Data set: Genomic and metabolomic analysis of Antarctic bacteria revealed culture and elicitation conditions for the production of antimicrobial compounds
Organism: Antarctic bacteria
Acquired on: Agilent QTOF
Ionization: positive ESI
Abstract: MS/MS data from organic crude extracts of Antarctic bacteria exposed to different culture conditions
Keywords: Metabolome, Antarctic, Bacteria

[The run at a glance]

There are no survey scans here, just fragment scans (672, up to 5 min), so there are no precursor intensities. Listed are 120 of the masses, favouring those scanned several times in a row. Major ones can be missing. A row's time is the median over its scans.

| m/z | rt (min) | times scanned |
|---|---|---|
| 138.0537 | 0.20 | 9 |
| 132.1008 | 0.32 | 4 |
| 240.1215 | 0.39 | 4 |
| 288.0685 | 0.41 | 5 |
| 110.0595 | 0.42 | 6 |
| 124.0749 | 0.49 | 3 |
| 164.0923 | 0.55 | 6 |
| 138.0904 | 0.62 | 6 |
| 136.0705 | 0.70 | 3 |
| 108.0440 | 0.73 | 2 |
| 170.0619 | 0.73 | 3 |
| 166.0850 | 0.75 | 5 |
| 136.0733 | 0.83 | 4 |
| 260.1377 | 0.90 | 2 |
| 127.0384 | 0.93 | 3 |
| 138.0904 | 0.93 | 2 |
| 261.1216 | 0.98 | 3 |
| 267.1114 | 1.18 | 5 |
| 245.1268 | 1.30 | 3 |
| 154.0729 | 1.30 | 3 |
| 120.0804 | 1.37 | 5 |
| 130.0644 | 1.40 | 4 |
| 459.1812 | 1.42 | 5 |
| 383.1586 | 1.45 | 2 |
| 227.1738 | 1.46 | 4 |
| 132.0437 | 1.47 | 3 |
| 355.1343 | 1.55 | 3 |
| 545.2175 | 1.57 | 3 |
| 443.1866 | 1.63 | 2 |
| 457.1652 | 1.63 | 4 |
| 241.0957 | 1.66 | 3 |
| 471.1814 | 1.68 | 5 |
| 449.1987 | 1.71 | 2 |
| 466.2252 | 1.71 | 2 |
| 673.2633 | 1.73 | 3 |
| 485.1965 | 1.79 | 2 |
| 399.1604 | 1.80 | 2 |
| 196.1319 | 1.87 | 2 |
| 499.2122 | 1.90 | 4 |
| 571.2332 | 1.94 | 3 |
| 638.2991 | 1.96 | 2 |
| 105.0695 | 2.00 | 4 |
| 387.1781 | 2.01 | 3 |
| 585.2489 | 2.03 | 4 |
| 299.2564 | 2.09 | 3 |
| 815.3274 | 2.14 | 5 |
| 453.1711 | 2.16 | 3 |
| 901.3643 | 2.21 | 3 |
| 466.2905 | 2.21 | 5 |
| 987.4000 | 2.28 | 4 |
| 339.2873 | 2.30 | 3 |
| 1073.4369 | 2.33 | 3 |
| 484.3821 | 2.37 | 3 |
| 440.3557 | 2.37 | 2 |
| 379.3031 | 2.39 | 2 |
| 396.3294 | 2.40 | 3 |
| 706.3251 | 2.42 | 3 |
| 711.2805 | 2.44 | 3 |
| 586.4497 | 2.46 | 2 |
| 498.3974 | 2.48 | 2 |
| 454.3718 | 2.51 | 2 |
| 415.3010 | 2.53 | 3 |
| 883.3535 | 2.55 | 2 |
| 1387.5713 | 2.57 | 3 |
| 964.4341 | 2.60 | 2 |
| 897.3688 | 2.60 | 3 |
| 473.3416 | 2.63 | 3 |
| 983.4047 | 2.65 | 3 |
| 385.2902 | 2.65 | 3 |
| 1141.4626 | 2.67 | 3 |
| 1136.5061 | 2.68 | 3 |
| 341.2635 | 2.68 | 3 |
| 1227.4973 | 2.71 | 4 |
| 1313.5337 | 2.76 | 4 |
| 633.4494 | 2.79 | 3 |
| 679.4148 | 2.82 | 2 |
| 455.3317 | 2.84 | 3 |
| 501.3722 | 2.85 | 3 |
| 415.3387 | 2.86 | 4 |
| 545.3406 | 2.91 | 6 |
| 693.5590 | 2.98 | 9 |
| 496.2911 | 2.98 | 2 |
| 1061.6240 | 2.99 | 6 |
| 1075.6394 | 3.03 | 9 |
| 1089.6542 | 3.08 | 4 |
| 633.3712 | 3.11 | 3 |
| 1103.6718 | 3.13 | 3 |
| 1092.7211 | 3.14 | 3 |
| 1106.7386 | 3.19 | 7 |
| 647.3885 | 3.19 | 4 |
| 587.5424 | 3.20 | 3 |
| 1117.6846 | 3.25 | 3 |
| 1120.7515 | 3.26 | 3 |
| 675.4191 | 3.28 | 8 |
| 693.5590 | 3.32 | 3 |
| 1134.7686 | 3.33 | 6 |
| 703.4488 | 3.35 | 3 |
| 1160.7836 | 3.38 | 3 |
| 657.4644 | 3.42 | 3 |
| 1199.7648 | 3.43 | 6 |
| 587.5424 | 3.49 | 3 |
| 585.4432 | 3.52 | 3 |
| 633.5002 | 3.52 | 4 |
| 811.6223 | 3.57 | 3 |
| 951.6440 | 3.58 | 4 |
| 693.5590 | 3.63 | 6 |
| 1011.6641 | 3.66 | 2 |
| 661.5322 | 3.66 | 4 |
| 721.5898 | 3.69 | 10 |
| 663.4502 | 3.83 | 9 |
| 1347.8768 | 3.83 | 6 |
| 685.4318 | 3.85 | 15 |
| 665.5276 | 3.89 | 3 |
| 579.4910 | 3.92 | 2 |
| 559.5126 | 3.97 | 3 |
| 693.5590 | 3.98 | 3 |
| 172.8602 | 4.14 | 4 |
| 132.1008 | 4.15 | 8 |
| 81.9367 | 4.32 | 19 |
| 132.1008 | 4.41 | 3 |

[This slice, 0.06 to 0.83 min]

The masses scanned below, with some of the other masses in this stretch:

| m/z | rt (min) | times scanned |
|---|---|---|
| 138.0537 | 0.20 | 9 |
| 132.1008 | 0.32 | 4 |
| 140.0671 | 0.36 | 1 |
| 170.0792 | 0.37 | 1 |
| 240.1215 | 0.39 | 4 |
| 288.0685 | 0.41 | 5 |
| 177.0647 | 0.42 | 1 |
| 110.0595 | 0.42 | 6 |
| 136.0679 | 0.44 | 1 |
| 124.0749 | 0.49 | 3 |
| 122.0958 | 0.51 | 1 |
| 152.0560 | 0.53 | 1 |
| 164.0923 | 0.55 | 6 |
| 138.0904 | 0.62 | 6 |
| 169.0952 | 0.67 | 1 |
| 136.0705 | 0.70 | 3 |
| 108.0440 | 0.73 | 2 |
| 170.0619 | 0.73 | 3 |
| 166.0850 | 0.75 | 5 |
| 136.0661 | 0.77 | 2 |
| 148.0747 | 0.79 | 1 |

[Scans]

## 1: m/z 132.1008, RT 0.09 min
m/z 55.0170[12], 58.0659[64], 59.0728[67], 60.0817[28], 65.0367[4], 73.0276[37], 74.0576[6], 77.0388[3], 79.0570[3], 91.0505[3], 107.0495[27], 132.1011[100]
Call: Ion C6H14NO2+, likely [M+H]+ of C6H13NO2; structure open. (p = 0.90).
Chance of each structure for C6H13NO2 [M+H]+:
- Beta-alanine betaine, C[N+](C)(C)CCC(=O)[O-] 0.56
- not listed 0.44
Peak assignments:
- 55.0170: C3H3O+
- 58.0659: C3H8N+ (C3H6O2 lost)
- 60.0817: C3H10N+ (C3H4O2 lost)
- 73.0276: C3H5O2+ (C3H9N lost)
- 132.1011: C6H14NO2+ precursor

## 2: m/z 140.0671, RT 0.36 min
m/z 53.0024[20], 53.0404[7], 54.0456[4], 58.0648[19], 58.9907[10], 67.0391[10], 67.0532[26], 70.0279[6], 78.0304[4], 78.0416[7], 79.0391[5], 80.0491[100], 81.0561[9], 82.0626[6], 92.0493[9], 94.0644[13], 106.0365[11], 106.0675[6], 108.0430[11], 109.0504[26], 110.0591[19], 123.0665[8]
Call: Ion C5H11NNaO2+, likely [M+Na]+ of C5H11NO2; structure open. Another ion of the same compound would help confirm this. (p = 0.84).
Peak assignments:
- 53.0024: C3HO+
- 58.0648: C3H8N+ (C2H3NaO2 lost)
- 70.0279: C3H4NO+
- 78.0304: C3H5NNa+ (C2H6O2 lost)
- 80.0491: C5H6N+
- 82.0626: C3H9NNa+ (C2H2O2 lost)
- 108.0430: C4H7NNaO+ (CH4O lost)

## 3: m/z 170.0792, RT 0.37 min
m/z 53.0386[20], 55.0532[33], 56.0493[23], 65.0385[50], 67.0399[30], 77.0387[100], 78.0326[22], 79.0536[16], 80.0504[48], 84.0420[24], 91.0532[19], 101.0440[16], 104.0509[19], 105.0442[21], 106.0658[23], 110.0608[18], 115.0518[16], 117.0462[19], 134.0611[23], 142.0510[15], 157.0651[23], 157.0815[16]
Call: Tentative composition C8H12NO3+. (p = 0.68).
Chance of each structure for C8H11NO3 [M+H]+:
- pyridoxine, Cc1ncc(CO)c(CO)c1O 0.26
- not listed 0.74
Peak assignments:
- 53.0386: C4H5+
- 55.0532: C4H7+
- 56.0493: C3H6N+
- 65.0385: C5H5+
- 77.0387: C6H5+ (C2H7NO3 lost)
- 78.0326: C5H4N+ (C3H8O3 lost)
- 79.0536: C6H7+ (C2H5NO3 lost)
- 80.0504: C5H6N+ (C3H6O3 lost)
- 91.0532: C7H7+ (CH5NO3 lost)
- 106.0658: C7H8N+ (CH2O2 + H2O lost)
- 110.0608: C6H8NO+ (C2H4O2 lost)
- 134.0611: C8H8NO+ (2 H2O lost)
- 142.0510: C6H8NO3+ (C2H4 lost)

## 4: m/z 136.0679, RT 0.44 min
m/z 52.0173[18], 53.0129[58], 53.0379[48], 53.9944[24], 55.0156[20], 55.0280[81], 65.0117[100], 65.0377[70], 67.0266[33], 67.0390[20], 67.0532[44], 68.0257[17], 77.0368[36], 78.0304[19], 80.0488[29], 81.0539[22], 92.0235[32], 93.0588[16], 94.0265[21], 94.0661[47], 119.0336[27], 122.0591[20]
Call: Unknown.

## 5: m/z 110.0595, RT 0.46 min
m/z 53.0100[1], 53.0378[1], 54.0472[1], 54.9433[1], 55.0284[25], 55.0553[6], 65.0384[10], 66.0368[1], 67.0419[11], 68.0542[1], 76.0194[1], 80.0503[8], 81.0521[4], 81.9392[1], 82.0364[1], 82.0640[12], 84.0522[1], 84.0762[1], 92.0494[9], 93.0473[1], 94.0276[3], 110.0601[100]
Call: Ion C6H8NO+, likely [M+H]+ of C6H7NO; structure open. (p = 0.90). Class: Pyridines and derivatives.
Chance of each structure for C6H7NO [M+H]+:
- 3-Hydroxy-2-methylpyridine, Cc1ncccc1O 0.27
- 6-Methyl-3-hydroxypyridine, Cc1ccc(O)cn1 0.04
- not listed 0.69
Peak assignments:
- 55.0553: C4H7+ (C2HNO lost)
- 65.0384: C5H5+ (CH3NO lost)
- 80.0503: C5H6N+ (CH2O lost)
- 82.0640: C5H8N+ (CO lost)
- 92.0494: C6H6N+ (H2O lost)
- 94.0276: C5H4NO+ (CH4 lost)
- 110.0601: C6H8NO+ precursor

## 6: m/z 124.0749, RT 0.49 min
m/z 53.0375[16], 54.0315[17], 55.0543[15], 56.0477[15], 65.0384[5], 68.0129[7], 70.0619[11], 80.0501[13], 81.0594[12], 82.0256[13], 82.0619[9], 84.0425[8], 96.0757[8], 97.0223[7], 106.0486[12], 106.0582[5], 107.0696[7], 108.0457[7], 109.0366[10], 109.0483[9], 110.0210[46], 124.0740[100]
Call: Composition C7H10NO+; not identified further.

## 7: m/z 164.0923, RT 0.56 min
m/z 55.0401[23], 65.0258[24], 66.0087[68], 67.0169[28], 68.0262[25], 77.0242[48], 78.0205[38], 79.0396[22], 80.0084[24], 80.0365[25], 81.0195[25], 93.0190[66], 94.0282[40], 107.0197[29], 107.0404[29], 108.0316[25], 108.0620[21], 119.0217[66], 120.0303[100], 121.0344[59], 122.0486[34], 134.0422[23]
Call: Tentative composition C7H10N5+. This scan alone may not settle the call. (p = 0.81)

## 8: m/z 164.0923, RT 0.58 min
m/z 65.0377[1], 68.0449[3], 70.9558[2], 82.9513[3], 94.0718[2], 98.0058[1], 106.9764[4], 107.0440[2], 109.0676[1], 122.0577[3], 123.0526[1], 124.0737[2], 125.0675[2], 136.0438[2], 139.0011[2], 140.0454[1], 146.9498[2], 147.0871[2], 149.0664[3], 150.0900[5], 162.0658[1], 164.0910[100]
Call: Tentative composition C7H10N5+.

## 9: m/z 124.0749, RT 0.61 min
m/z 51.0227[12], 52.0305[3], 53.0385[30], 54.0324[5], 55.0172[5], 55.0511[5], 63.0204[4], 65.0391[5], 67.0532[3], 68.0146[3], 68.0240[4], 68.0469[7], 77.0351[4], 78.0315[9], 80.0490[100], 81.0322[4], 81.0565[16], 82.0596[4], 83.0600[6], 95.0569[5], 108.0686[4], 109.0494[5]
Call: Composition C7H10NO+; not identified further. This scan alone may not settle the call. (p = 0.98).
Peak assignments:
- 51.0227: C4H3+ (C3H7NO lost)
- 53.0385: C4H5+ (C3H5NO lost)
- 54.0324: C3H4N+ (C4H6O lost)
- 55.0172: C3H3O+ (C4H7N lost)
- 65.0391: C5H5+ (C2H5NO lost)
- 80.0490: C5H6N+ (C2H4O lost)
- 81.0322: C5H5O+ (C2H5N lost)

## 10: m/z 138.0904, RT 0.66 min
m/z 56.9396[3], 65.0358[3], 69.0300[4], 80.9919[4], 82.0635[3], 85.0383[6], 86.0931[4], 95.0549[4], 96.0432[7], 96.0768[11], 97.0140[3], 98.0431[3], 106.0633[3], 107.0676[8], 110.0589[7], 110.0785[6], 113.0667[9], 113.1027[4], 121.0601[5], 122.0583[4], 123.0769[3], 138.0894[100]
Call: Tentative composition C8H12NO+.

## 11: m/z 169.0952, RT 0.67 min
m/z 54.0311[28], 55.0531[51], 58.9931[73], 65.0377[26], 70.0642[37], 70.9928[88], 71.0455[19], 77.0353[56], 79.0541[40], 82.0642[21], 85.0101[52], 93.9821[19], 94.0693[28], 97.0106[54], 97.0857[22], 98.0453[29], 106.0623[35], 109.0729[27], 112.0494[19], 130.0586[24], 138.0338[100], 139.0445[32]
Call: Tentative composition C8H13N2O2+. This scan alone may not settle the call. Much of the strong signal is not assigned to this ion.

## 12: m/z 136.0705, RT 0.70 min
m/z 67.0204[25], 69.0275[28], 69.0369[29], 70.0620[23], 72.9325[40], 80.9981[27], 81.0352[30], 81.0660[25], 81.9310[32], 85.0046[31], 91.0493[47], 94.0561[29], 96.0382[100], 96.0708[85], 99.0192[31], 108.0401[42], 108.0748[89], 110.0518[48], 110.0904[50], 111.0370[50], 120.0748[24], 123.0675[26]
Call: Mass differences fit CO to 108.0748, C2H4 to 108.0401, CH3NO to 91.0493.

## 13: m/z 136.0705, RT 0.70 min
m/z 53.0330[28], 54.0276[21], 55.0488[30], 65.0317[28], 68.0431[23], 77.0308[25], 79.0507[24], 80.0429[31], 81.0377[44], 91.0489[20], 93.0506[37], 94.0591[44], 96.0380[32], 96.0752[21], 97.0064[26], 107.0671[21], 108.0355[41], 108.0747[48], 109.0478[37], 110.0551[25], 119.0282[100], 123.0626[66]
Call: Mass differences fit CO to 108.0747, C2H2O to 94.0591, CH3NO to 91.0489. Low-mass fragments fit 109.0478 C3H9O4+.

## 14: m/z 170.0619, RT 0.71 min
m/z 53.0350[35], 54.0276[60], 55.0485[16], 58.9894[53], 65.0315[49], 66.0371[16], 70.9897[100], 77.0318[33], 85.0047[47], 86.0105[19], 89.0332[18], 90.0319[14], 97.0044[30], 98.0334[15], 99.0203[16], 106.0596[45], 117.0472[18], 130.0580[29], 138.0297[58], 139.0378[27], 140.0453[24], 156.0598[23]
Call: Composition C8H12NOS+; not identified further. This scan alone may not settle the call. Much of the strong signal is not assigned to this ion.

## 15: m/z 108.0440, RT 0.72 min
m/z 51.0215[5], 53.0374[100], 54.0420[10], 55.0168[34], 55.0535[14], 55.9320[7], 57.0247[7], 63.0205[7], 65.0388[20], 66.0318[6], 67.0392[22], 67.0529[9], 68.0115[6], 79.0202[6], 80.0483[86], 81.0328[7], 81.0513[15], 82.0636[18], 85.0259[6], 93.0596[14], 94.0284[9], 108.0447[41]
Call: Ion C6H6NO+, likely [M+H]+ of C6H5NO; structure open. This scan alone may not settle the call. (p = 0.86).
Chance of each structure for C6H5NO [M+H]+:
- Nitrosobenzene, O=Nc1ccccc1 0.09
- Pyridine-3-carbaldehyde, O=Cc1cccnc1 0.04
- not listed 0.87
Peak assignments:
- 51.0215: C4H3+ (C2H3NO lost)
- 53.0374: C4H5+ (C2HNO lost)
- 55.0168: C3H3O+ (C3H3N lost)
- 65.0388: C5H5+ (HNCO lost)
- 68.0115: C3H2NO+ (C3H4 lost)
- 80.0483: C5H6N+ (CO lost)
- 81.0328: C5H5O+ (HCN lost)
- 94.0284: C5H4NO+ (CH2 lost)
- 108.0447: C6H6NO+ precursor

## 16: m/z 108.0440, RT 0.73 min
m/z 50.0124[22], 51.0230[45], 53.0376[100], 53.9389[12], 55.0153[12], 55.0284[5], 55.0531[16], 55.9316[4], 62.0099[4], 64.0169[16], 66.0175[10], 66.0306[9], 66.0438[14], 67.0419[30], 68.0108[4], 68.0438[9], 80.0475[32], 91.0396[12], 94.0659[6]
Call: Ion C6H6NO+, likely [M+H]+ of C6H5NO; structure open. This scan alone may not settle the call. (p = 0.81).
Chance of each structure for C6H5NO [M+H]+:
- C=C1C=CN=CC1=O (in silico) 0.05
- 5-methylidenepyridin-2-one, C=C1C=CC(=O)N=C1 0.04
- 3-methylidenepyridin-4-one, C=C1C=NC=CC1=O 0.03
- not listed 0.88
Peak assignments:
- 51.0230: C4H3+ (C2H3NO lost)
- 53.0376: C4H5+ (C2HNO lost)
- 64.0169: C4H2N+ (C2H4O lost)

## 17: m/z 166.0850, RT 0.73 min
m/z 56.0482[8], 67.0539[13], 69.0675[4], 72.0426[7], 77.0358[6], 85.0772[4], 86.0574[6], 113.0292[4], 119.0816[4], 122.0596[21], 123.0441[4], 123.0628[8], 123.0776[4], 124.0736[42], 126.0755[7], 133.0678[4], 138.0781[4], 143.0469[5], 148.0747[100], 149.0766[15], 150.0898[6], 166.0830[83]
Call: Mass differences fit H2O to 148.0747, C2H2O to 124.0736. Low-mass fragments fit 72.0426 C3H6NO+, 56.0482 C3H6N+.

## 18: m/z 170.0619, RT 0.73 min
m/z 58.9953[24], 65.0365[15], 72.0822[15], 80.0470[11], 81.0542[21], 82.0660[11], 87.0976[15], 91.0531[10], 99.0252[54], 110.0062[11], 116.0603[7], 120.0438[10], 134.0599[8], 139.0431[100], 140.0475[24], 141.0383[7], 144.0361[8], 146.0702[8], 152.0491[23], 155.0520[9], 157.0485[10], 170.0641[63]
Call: Ion C8H12NOS+, likely [M+H]+ of C8H11NOS; structure open. (p = 0.81).
Peak assignments:
- 58.9953: C2H3S+
- 72.0822: C4H10N+ (C4H2OS lost)
- 82.0660: C5H8N+ (C3H4OS lost)
- 91.0531: C7H7+ (CH5NOS lost)
- 99.0252: C5H7S+ (C3H5NO lost)
- 110.0062: C5H4NS+ (C3H8O lost)
- 120.0438: C7H6NO+
- 134.0599: C8H8NO+
- 170.0641: C8H12NOS+ precursor

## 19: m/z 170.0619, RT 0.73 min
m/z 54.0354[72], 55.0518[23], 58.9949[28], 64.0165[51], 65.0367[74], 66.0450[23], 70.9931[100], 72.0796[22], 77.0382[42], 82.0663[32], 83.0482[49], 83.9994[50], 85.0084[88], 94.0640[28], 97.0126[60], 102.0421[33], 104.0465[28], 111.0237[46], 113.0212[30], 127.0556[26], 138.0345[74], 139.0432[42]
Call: Tentative composition C8H12NOS+. This scan alone may not settle the call. Much of the strong signal is not assigned to this ion.

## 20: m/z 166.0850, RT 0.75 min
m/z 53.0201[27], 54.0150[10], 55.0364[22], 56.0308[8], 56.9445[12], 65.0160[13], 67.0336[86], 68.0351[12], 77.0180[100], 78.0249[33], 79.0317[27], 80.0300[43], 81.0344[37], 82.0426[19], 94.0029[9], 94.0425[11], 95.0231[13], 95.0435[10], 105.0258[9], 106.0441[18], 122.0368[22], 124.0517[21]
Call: Tentative composition C9H12NO2+. Much of the strong signal is not assigned to this ion.

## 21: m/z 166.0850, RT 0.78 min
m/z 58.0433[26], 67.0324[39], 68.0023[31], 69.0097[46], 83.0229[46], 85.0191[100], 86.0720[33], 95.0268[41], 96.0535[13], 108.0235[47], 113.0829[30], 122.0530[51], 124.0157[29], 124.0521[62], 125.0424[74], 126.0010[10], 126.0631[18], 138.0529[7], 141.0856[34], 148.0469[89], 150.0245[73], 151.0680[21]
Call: Tentative composition C9H12NO2+. This scan alone may not settle the call.

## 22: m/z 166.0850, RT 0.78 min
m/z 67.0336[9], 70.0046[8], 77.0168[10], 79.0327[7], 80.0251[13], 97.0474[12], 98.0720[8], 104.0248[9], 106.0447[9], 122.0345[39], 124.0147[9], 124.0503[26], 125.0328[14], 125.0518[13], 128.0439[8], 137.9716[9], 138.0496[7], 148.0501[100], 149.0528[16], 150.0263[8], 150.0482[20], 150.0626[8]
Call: Tentative composition C9H12NO2+. (p = 0.86)

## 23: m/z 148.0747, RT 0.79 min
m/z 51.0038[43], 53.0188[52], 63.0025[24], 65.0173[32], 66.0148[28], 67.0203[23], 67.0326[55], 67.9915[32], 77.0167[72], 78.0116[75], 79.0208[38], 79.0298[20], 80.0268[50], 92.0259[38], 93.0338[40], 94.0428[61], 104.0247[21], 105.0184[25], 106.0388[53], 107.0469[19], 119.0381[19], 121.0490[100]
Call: Tentative composition C9H10NO+. Much of the strong signal is not assigned to this ion.

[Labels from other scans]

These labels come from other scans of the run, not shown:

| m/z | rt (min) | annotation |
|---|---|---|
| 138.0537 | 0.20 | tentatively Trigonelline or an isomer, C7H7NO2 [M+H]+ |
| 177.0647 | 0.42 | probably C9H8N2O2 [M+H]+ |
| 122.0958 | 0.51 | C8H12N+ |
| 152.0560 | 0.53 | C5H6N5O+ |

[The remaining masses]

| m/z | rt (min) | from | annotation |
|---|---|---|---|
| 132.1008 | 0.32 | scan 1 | probably C6H13NO2 [M+H]+ |
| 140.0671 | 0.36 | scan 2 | probably C5H11NO2 [M+Na]+ |
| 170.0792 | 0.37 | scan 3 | tentatively C8H12NO3+ |
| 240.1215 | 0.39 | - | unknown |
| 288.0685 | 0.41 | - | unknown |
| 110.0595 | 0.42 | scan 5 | probably C6H7NO [M+H]+ |
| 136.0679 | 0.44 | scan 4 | unknown |
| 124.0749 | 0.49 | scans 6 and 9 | probably C7H10NO+ |
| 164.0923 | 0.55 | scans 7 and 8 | tentatively C7H10N5+ |
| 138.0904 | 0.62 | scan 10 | tentatively C8H12NO+ |
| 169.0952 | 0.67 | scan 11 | tentatively C8H13N2O2+ (the spectrum may be mixed) |
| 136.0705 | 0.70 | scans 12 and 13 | unknown |
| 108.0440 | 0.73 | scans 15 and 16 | probably C6H5NO [M+H]+ |
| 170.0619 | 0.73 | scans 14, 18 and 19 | probably C8H11NOS [M+H]+ |
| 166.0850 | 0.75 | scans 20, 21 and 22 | tentatively C9H12NO2+ (the spectrum may be mixed) |
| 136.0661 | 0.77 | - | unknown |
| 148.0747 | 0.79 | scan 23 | tentatively C9H10NO+ (the spectrum may be mixed) |